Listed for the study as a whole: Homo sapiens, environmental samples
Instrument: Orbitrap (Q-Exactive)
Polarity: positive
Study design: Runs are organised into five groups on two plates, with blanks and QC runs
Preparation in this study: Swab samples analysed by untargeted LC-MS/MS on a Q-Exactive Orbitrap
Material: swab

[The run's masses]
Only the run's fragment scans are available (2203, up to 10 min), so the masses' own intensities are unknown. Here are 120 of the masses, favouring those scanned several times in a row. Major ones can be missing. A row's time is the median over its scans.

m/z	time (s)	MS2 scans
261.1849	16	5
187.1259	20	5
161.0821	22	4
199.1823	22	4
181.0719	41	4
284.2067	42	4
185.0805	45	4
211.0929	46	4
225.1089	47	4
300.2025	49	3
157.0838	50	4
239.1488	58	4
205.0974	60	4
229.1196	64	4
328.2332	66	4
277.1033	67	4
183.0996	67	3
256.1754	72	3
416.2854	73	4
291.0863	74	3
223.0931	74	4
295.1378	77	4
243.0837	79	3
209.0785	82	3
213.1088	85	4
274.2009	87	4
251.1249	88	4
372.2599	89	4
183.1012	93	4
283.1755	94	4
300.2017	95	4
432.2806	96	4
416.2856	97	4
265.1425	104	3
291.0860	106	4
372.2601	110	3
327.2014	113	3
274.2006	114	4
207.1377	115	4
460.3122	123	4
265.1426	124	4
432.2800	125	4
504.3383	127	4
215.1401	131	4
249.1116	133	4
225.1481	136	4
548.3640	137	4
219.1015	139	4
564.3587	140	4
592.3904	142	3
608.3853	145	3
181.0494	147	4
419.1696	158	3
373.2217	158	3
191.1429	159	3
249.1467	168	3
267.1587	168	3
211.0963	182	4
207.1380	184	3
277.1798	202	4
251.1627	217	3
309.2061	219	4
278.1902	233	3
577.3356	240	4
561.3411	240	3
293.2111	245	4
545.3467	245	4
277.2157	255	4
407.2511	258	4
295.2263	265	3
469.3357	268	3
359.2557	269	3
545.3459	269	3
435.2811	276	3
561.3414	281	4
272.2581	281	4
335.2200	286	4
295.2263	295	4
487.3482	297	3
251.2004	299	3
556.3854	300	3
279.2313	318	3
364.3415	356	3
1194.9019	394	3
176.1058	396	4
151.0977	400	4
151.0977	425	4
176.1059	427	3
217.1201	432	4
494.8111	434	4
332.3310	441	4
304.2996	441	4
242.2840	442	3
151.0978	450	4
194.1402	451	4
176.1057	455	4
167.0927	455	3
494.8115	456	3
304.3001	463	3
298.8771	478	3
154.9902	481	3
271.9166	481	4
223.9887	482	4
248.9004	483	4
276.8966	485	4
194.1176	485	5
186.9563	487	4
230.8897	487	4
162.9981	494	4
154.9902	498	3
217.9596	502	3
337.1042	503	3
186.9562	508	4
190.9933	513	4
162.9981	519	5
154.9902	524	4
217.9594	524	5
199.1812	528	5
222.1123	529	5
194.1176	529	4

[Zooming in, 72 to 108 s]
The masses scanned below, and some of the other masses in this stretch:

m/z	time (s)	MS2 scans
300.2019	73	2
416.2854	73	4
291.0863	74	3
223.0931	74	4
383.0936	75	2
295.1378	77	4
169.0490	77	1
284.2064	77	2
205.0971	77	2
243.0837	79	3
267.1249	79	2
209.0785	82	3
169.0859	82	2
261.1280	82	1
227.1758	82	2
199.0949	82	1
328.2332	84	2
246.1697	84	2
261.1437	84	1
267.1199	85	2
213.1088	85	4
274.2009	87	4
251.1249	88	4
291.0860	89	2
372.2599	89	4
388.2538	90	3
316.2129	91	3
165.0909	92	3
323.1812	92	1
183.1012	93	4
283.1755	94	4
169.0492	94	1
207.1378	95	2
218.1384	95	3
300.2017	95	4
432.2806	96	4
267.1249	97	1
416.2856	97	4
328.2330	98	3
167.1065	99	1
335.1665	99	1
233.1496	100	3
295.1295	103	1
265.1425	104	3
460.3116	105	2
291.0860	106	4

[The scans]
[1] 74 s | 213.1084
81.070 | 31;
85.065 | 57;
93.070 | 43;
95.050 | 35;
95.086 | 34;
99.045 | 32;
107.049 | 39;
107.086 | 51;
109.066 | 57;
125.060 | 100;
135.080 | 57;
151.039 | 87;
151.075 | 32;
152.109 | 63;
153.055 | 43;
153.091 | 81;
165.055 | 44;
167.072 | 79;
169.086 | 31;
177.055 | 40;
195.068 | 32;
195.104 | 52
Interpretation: By mass alone: 85.065 C5H9O+. Formula: undetermined. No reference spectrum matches.

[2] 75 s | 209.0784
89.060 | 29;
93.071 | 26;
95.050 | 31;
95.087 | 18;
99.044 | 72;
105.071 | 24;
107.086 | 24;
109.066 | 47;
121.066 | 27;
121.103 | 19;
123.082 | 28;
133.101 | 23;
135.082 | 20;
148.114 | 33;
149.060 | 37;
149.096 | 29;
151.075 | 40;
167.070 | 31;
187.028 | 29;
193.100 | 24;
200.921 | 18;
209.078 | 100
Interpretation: Tentative composition C9H14NaO4+. A better scan would help confirm this.

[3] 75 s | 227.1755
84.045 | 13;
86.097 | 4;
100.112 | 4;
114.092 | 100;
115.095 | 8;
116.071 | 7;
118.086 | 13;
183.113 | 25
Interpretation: The ion is C12H23N2O2+. Likely class: Carboxylic acids and derivatives.
Peak formulas, by exact mass: m/z 84.045 C4H6NO+ | m/z 100.112 C6H14N+ | m/z 114.092 C6H12NO+ | m/z 116.071 C5H10NO2+ | m/z 118.086 C5H12NO2+ | m/z 183.113 C9H15N2O2+

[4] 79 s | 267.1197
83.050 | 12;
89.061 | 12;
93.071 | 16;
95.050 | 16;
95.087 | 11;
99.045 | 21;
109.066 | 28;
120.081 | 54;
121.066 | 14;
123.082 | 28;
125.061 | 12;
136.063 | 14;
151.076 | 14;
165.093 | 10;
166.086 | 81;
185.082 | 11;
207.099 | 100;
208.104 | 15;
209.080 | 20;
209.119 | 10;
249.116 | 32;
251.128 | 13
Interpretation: Mass differences fit C2H4O2 to 207.099. By mass alone: 125.061 C7H9O2+, 99.045 C5H7O2+, 95.050 C6H7O+, 89.061 C4H9O2+, 83.050 C5H7O+. Formula: undetermined. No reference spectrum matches.

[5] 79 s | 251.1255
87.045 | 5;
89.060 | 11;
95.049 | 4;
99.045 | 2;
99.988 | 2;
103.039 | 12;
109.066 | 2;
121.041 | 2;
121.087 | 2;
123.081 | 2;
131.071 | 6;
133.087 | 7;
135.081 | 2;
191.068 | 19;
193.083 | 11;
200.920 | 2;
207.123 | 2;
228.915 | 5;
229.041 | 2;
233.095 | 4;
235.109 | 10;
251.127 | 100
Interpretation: Likely formula C12H20O4 ([M+Na]+, ion C12H20NaO4+).
Peak formulas, by exact mass: m/z 87.045 C4H7O2+ | m/z 89.060 C4H9O2+ | m/z 95.049 C6H7O+ | m/z 99.045 C5H7O2+ | m/z 103.039 C4H7O3+ | m/z 109.066 C7H9O+ | m/z 121.087 C5H13O3+ | m/z 131.071 C6H11O3+ | m/z 133.087 C6H13O3+ | m/z 135.081 C9H11O+ | m/z 191.068 C9H12NaO3+ | m/z 193.083 C9H14NaO3+ | m/z 251.127 C12H20NaO4+ precursor

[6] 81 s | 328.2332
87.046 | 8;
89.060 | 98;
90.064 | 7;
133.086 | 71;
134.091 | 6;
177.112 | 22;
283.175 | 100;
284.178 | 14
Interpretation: Tentatively CCOCCOCCOCCOCCOCCOCCO (C14H30O7, [M+NH4]+).
Structure candidates for C14H30O7 [M+NH4]+, most likely first: CCOCCOCCOCCOCCOCCOCCO 0.62 | none of these 0.38
Peak formulas, by exact mass: m/z 89.060 C4H9O2+ | m/z 133.086 C6H13O3+ | m/z 177.112 C8H17O4+ | m/z 283.175 C12H27O7+

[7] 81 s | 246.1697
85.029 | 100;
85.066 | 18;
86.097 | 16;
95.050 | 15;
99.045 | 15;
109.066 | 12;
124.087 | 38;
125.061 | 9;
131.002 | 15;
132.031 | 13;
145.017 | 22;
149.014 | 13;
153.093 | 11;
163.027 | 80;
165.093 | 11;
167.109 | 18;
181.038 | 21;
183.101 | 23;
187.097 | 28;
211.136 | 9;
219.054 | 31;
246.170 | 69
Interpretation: The ion is C12H24NO4+.

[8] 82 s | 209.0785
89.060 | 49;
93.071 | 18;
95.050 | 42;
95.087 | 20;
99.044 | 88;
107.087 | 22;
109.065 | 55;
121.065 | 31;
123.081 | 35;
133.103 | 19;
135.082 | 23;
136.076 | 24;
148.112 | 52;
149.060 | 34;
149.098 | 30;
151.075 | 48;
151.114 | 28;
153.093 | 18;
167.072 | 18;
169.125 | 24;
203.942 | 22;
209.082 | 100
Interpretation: By mass alone: 109.065 C7H9O+, 99.044 C5H7O2+, 89.060 C4H9O2+. Formula: undetermined. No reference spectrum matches.

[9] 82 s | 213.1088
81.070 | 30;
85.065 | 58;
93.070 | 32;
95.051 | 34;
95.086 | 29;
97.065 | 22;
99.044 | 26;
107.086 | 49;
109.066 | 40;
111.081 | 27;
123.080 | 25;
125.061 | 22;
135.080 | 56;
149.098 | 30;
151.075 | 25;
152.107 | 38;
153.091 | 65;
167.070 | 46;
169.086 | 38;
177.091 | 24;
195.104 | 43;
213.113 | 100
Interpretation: By mass alone: 85.065 C5H9O+. Formula: undetermined. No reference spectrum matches.

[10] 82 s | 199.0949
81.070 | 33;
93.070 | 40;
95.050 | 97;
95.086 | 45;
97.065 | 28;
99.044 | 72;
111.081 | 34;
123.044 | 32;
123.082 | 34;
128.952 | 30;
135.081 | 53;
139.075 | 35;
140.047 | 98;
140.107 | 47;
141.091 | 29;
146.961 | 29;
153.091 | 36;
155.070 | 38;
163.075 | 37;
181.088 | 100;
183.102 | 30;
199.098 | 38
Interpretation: Likely formula C10H14O4 ([M+H]+, ion C10H15O4+).
Peak formulas, by exact mass: m/z 81.070 C6H9+ | m/z 93.070 C7H9+ | m/z 95.050 C6H7O+ | m/z 95.086 C7H11+ | m/z 97.065 C6H9O+ | m/z 99.044 C5H7O2+ | m/z 111.081 C7H11O+ | m/z 123.044 C7H7O2+ | m/z 135.081 C9H11O+ | m/z 139.075 C8H11O2+ | m/z 140.047 C7H8O3+• | m/z 141.091 C8H13O2+ | m/z 153.091 C9H13O2+ | m/z 155.070 C8H11O3+ | m/z 163.075 C10H11O2+ | m/z 199.098 C10H15O4+ precursor

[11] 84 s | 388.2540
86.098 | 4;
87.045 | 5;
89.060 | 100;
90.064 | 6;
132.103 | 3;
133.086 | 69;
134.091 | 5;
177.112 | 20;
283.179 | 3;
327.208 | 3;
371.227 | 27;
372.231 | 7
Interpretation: [M+NH4]+ of C16H34O9, probably Octaethylene glycol, OCCOCCOCCOCCOCCOCCOCCOCCO. Likely class: Organooxygen compounds.
Structure candidates for C16H34O9 [M+NH4]+, most likely first: Octaethylene glycol, OCCOCCOCCOCCOCCOCCOCCOCCO 0.90 | none of these 0.10
Peak formulas, by exact mass: m/z 89.060 C4H9O2+ (piece *CCOCCO) | m/z 133.086 C6H13O3+ (piece *CCOCCOCCO) | m/z 177.112 C8H17O4+ (piece *CCOCCOCCOCCO) | m/z 371.227 C16H35O9+

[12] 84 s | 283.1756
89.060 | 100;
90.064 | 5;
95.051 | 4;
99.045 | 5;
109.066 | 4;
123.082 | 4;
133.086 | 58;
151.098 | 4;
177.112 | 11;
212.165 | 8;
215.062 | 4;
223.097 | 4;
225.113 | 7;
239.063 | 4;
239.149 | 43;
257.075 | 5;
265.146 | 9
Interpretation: [M+H]+ of C12H26O7, probably Hexaethylene glycol, OCCOCCOCCOCCOCCOCCO. Likely class: Organooxygen compounds.
Structure candidates for C12H26O7 [M+H]+, most likely first: Hexaethylene glycol, OCCOCCOCCOCCOCCOCCO 0.88 | none of these 0.12
Peak formulas, by exact mass: m/z 89.060 C4H9O2+ (piece *CCOCCO) | m/z 133.086 C6H13O3+ (piece *CCOCCOCCO) | m/z 177.112 C8H17O4+ (piece *CCOCCOCCOCCO) | m/z 239.149 C10H23O6+

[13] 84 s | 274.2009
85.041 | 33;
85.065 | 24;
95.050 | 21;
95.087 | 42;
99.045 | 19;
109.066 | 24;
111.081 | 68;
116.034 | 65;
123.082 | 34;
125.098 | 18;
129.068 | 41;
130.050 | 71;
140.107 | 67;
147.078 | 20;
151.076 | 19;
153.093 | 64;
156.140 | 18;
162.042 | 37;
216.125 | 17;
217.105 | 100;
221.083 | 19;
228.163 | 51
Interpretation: Tentative composition C14H28NO4+. A better scan would help confirm this. Much of the strong signal is not assigned to this ion.

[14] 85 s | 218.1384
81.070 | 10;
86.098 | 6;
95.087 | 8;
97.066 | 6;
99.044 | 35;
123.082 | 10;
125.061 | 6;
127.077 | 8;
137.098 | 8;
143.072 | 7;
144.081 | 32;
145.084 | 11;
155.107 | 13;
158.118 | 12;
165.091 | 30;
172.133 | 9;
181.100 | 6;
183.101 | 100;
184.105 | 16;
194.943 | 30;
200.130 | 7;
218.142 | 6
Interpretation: Likely formula C10H16O4 ([M+NH4]+, ion C10H20NO4+).
Structure candidates for C10H16O4 [M+NH4]+, most likely first: 6,9-dioxo-decanoic acid, CC(=O)CCC(=O)CCCCC(=O)O 0.17 | none of these 0.83
Peak formulas, by exact mass: m/z 81.070 C6H9+ | m/z 99.044 C5H7O2+ | m/z 155.107 C9H15O2+ | m/z 158.118 C8H16NO2+ | m/z 165.091 C10H13O2+ | m/z 172.133 C9H18NO2+ | m/z 183.101 C10H15O3+

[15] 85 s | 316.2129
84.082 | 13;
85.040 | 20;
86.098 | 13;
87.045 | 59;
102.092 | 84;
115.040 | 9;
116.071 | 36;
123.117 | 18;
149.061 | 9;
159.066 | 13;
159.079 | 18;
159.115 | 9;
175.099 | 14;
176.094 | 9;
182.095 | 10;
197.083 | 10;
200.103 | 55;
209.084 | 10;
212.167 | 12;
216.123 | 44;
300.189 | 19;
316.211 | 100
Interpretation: Likely formula C16H29NO5 ([M+H]+, ion C16H30NO5+). A better scan would help confirm this.
Structure candidates for C16H29NO5 [M+H]+, most likely first: COC(=O)CCC(=O)OCCN1C(C)(C)CC(O)CC1(C)C 0.40 | C=C(CC(=O)OC)OOCCN1C(C)(C)CC(O)CC1(C)C 0.04 | none of these 0.56
Peak formulas, by exact mass: m/z 87.045 C4H7O2+ | m/z 102.092 C5H12NO+ | m/z 116.071 C5H10NO2+ | m/z 123.117 C9H15+ | m/z 159.066 C7H11O4+ | m/z 182.095 C10H14O3+• | m/z 216.123 C10H18NO4+ | m/z 316.211 C16H30NO5+ precursor

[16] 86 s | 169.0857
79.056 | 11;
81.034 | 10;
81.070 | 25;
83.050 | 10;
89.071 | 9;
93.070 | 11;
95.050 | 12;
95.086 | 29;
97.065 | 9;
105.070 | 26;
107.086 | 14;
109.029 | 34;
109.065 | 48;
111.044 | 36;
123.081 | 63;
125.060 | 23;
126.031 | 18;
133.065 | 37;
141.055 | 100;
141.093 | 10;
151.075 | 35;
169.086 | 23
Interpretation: The ion is C9H13O3+.
Peak formulas, by exact mass: m/z 81.034 C5H5O+ | m/z 81.070 C6H9+ | m/z 83.050 C5H7O+ | m/z 93.070 C7H9+ | m/z 95.050 C6H7O+ | m/z 95.086 C7H11+ | m/z 97.065 C6H9O+ | m/z 105.070 C8H9+ | m/z 107.086 C8H11+ | m/z 109.029 C6H5O2+ | m/z 109.065 C7H9O+ | m/z 111.044 C6H7O2+ | m/z 125.060 C7H9O2+ | m/z 126.031 C6H6O3+• | m/z 133.065 C9H9O+ | m/z 141.055 C7H9O3+ | m/z 151.075 C9H11O2+ | m/z 169.086 C9H13O3+ precursor

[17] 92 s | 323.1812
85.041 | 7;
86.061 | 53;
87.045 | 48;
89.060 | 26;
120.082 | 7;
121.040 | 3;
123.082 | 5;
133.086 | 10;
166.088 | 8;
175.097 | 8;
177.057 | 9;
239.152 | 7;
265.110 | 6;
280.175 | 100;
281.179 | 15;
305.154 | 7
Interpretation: Mass differences fit HNCO to 280.175. By mass alone: 89.060 C4H9O2+, 87.045 C4H7O2+, 86.061 C4H8NO+. Ranked ion formulas (unconfirmed): C13H27N2O7+, score 0.36. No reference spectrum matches.

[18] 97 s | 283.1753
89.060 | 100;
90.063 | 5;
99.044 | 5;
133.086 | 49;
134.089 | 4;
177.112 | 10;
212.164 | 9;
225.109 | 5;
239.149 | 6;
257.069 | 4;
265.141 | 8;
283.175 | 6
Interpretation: Level 3: C12H26O7 | [M+H]+ | Hexaethylene glycol or isomer | C(O)COCCOCCOCCOCCOCCO.
Peak formulas, by exact mass: m/z 89.060 C4H9O2+ | m/z 133.086 C6H13O3+ | m/z 177.112 C8H17O4+ | m/z 239.149 C10H23O6+ | m/z 283.175 C12H27O7+ precursor

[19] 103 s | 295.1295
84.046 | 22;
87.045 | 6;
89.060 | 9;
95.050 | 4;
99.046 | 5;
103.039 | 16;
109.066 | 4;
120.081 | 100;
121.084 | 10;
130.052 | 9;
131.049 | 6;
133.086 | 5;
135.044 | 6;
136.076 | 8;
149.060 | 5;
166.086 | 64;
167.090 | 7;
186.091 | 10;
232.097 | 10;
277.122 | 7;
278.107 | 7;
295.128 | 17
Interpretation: [M+H]+ of C14H18N2O5. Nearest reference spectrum Glutamylphenylalanine, C(N)(CCC(=O)NC(Cc1ccccc1)C(=O)O)C(=O)O; the fit is partial, so an isomer is as likely.
Peak formulas, by exact mass: m/z 120.081 C8H10N+ | m/z 131.049 C9H7O+ | m/z 149.060 C9H9O2+ | m/z 166.086 C9H12NO2+ | m/z 186.091 C12H12NO+ | m/z 232.097 C13H14NO3+ | m/z 295.128 C14H19N2O5+ precursor

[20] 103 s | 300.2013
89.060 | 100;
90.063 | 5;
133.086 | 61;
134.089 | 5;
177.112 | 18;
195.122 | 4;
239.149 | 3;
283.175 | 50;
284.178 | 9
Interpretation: This mass peaks at the same time as that of scan 12, and the two masses fit one molecule, C12H26O7, as [M+H]+ there and [M+NH4]+ here. [M+NH4]+ of C12H26O7: Hexaethylene glycol, OCCOCCOCCOCCOCCOCCO. Likely class: Organooxygen compounds.
Structure candidates for C12H26O7 [M+NH4]+, most likely first: Hexaethylene glycol, OCCOCCOCCOCCOCCOCCO 0.94 | none of these 0.06
Peak formulas, by exact mass: m/z 89.060 C4H9O2+ (piece *CCOCCO) | m/z 133.086 C6H13O3+ (piece *CCOCCOCCO) | m/z 195.122 C8H19O5+ (piece *OCCOCCOCCOCCO) | m/z 283.175 C12H27O7+

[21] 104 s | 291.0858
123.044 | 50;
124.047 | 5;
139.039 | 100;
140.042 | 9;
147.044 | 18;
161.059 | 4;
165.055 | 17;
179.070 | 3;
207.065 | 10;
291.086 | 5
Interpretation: epicatechin, C15H14O6, [M+H]+, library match (level 2). SMILES Oc1cc(O)c2c(c1)OC(c1ccc(O)c(O)c1)C(O)C2 Ambiguous: 3`,4,4`,5,7-Pentahydroxyflavan (Oc1cc(O)c2c(c1)OC(c1ccc(O)c(O)c1)CC2O) fits too.
Peak formulas, by exact mass: m/z 123.044 C7H7O2+ | m/z 139.039 C7H7O3+ | m/z 147.044 C9H7O2+ | m/z 161.059 C10H9O2+ | m/z 165.055 C9H9O3+ | m/z 179.070 C10H11O3+ | m/z 207.065 C11H11O4+ | m/z 291.086 C15H15O6+ precursor

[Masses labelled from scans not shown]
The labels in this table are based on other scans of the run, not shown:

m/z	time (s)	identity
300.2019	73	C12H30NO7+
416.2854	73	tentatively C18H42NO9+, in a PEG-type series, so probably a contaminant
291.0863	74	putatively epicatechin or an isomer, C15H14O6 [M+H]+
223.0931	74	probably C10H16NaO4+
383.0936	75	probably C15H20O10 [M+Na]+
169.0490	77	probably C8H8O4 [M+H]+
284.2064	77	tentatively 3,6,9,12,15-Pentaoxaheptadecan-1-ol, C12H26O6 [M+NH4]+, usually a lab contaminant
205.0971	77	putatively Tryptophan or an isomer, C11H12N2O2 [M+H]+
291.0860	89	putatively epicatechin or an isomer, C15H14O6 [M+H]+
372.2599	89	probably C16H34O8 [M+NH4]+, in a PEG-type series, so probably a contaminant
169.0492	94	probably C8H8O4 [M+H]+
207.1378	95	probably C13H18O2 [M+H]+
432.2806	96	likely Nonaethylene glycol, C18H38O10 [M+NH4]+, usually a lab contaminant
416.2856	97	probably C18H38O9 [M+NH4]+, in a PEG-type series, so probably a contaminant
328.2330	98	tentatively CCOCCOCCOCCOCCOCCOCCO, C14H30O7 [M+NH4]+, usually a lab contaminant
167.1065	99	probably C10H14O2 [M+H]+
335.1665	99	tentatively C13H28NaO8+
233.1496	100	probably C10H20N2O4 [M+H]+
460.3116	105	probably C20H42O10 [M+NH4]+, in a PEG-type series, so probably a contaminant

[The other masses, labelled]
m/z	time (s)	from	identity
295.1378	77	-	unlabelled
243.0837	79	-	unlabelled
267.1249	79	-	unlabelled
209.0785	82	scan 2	tentatively C9H14NaO4+
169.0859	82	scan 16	C9H13O3+
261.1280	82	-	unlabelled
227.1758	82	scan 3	C12H23N2O2+
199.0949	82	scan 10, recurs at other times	probably C10H14O4 [M+H]+ (perhaps background, or a peak's tail)
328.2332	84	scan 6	tentatively CCOCCOCCOCCOCCOCCOCCO, C14H30O7 [M+NH4]+, usually a lab contaminant
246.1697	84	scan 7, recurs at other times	probably C12H24NO4+ (perhaps background, or a peak's tail)
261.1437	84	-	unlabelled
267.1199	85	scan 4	unlabelled
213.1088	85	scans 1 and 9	unlabelled
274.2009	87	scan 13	tentatively C14H28NO4+ (the spectrum may be mixed)
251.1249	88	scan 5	probably C12H20O4 [M+Na]+
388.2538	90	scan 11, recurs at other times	likely Octaethylene glycol, C16H34O9 [M+NH4]+, usually a lab contaminant (perhaps background, or a peak's tail)
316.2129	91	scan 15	probably C16H29NO5 [M+H]+
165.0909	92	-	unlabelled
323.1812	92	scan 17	unlabelled
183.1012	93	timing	probably [M+H-H2O]+ of the molecule that gives 218.1384 (C10H16O4)
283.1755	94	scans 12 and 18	likely Hexaethylene glycol, C12H26O7 [M+H]+, usually a lab contaminant
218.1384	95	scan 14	probably C10H16O4 [M+NH4]+
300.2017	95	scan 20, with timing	probably [M+NH4]+ of the molecule that gives 283.1755 (likely Hexaethylene glycol), usually a lab contaminant
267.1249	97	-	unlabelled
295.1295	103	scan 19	tentatively Glutamylphenylalanine or an isomer, C14H18N2O5 [M+H]+
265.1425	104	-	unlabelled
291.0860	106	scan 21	putatively epicatechin or an isomer, C15H14O6 [M+H]+

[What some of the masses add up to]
- At 94 s, 2 masses probably come from one molecule, likely Hexaethylene glycol (C12H26O7), usually a lab contaminant: 283.1755 [M+H]+ and 300.2017 [M+NH4]+.
- At 95 s, 2 masses probably come from one molecule, C10H16O4: 218.1384 [M+NH4]+ and 183.1012 [M+H-H2O]+.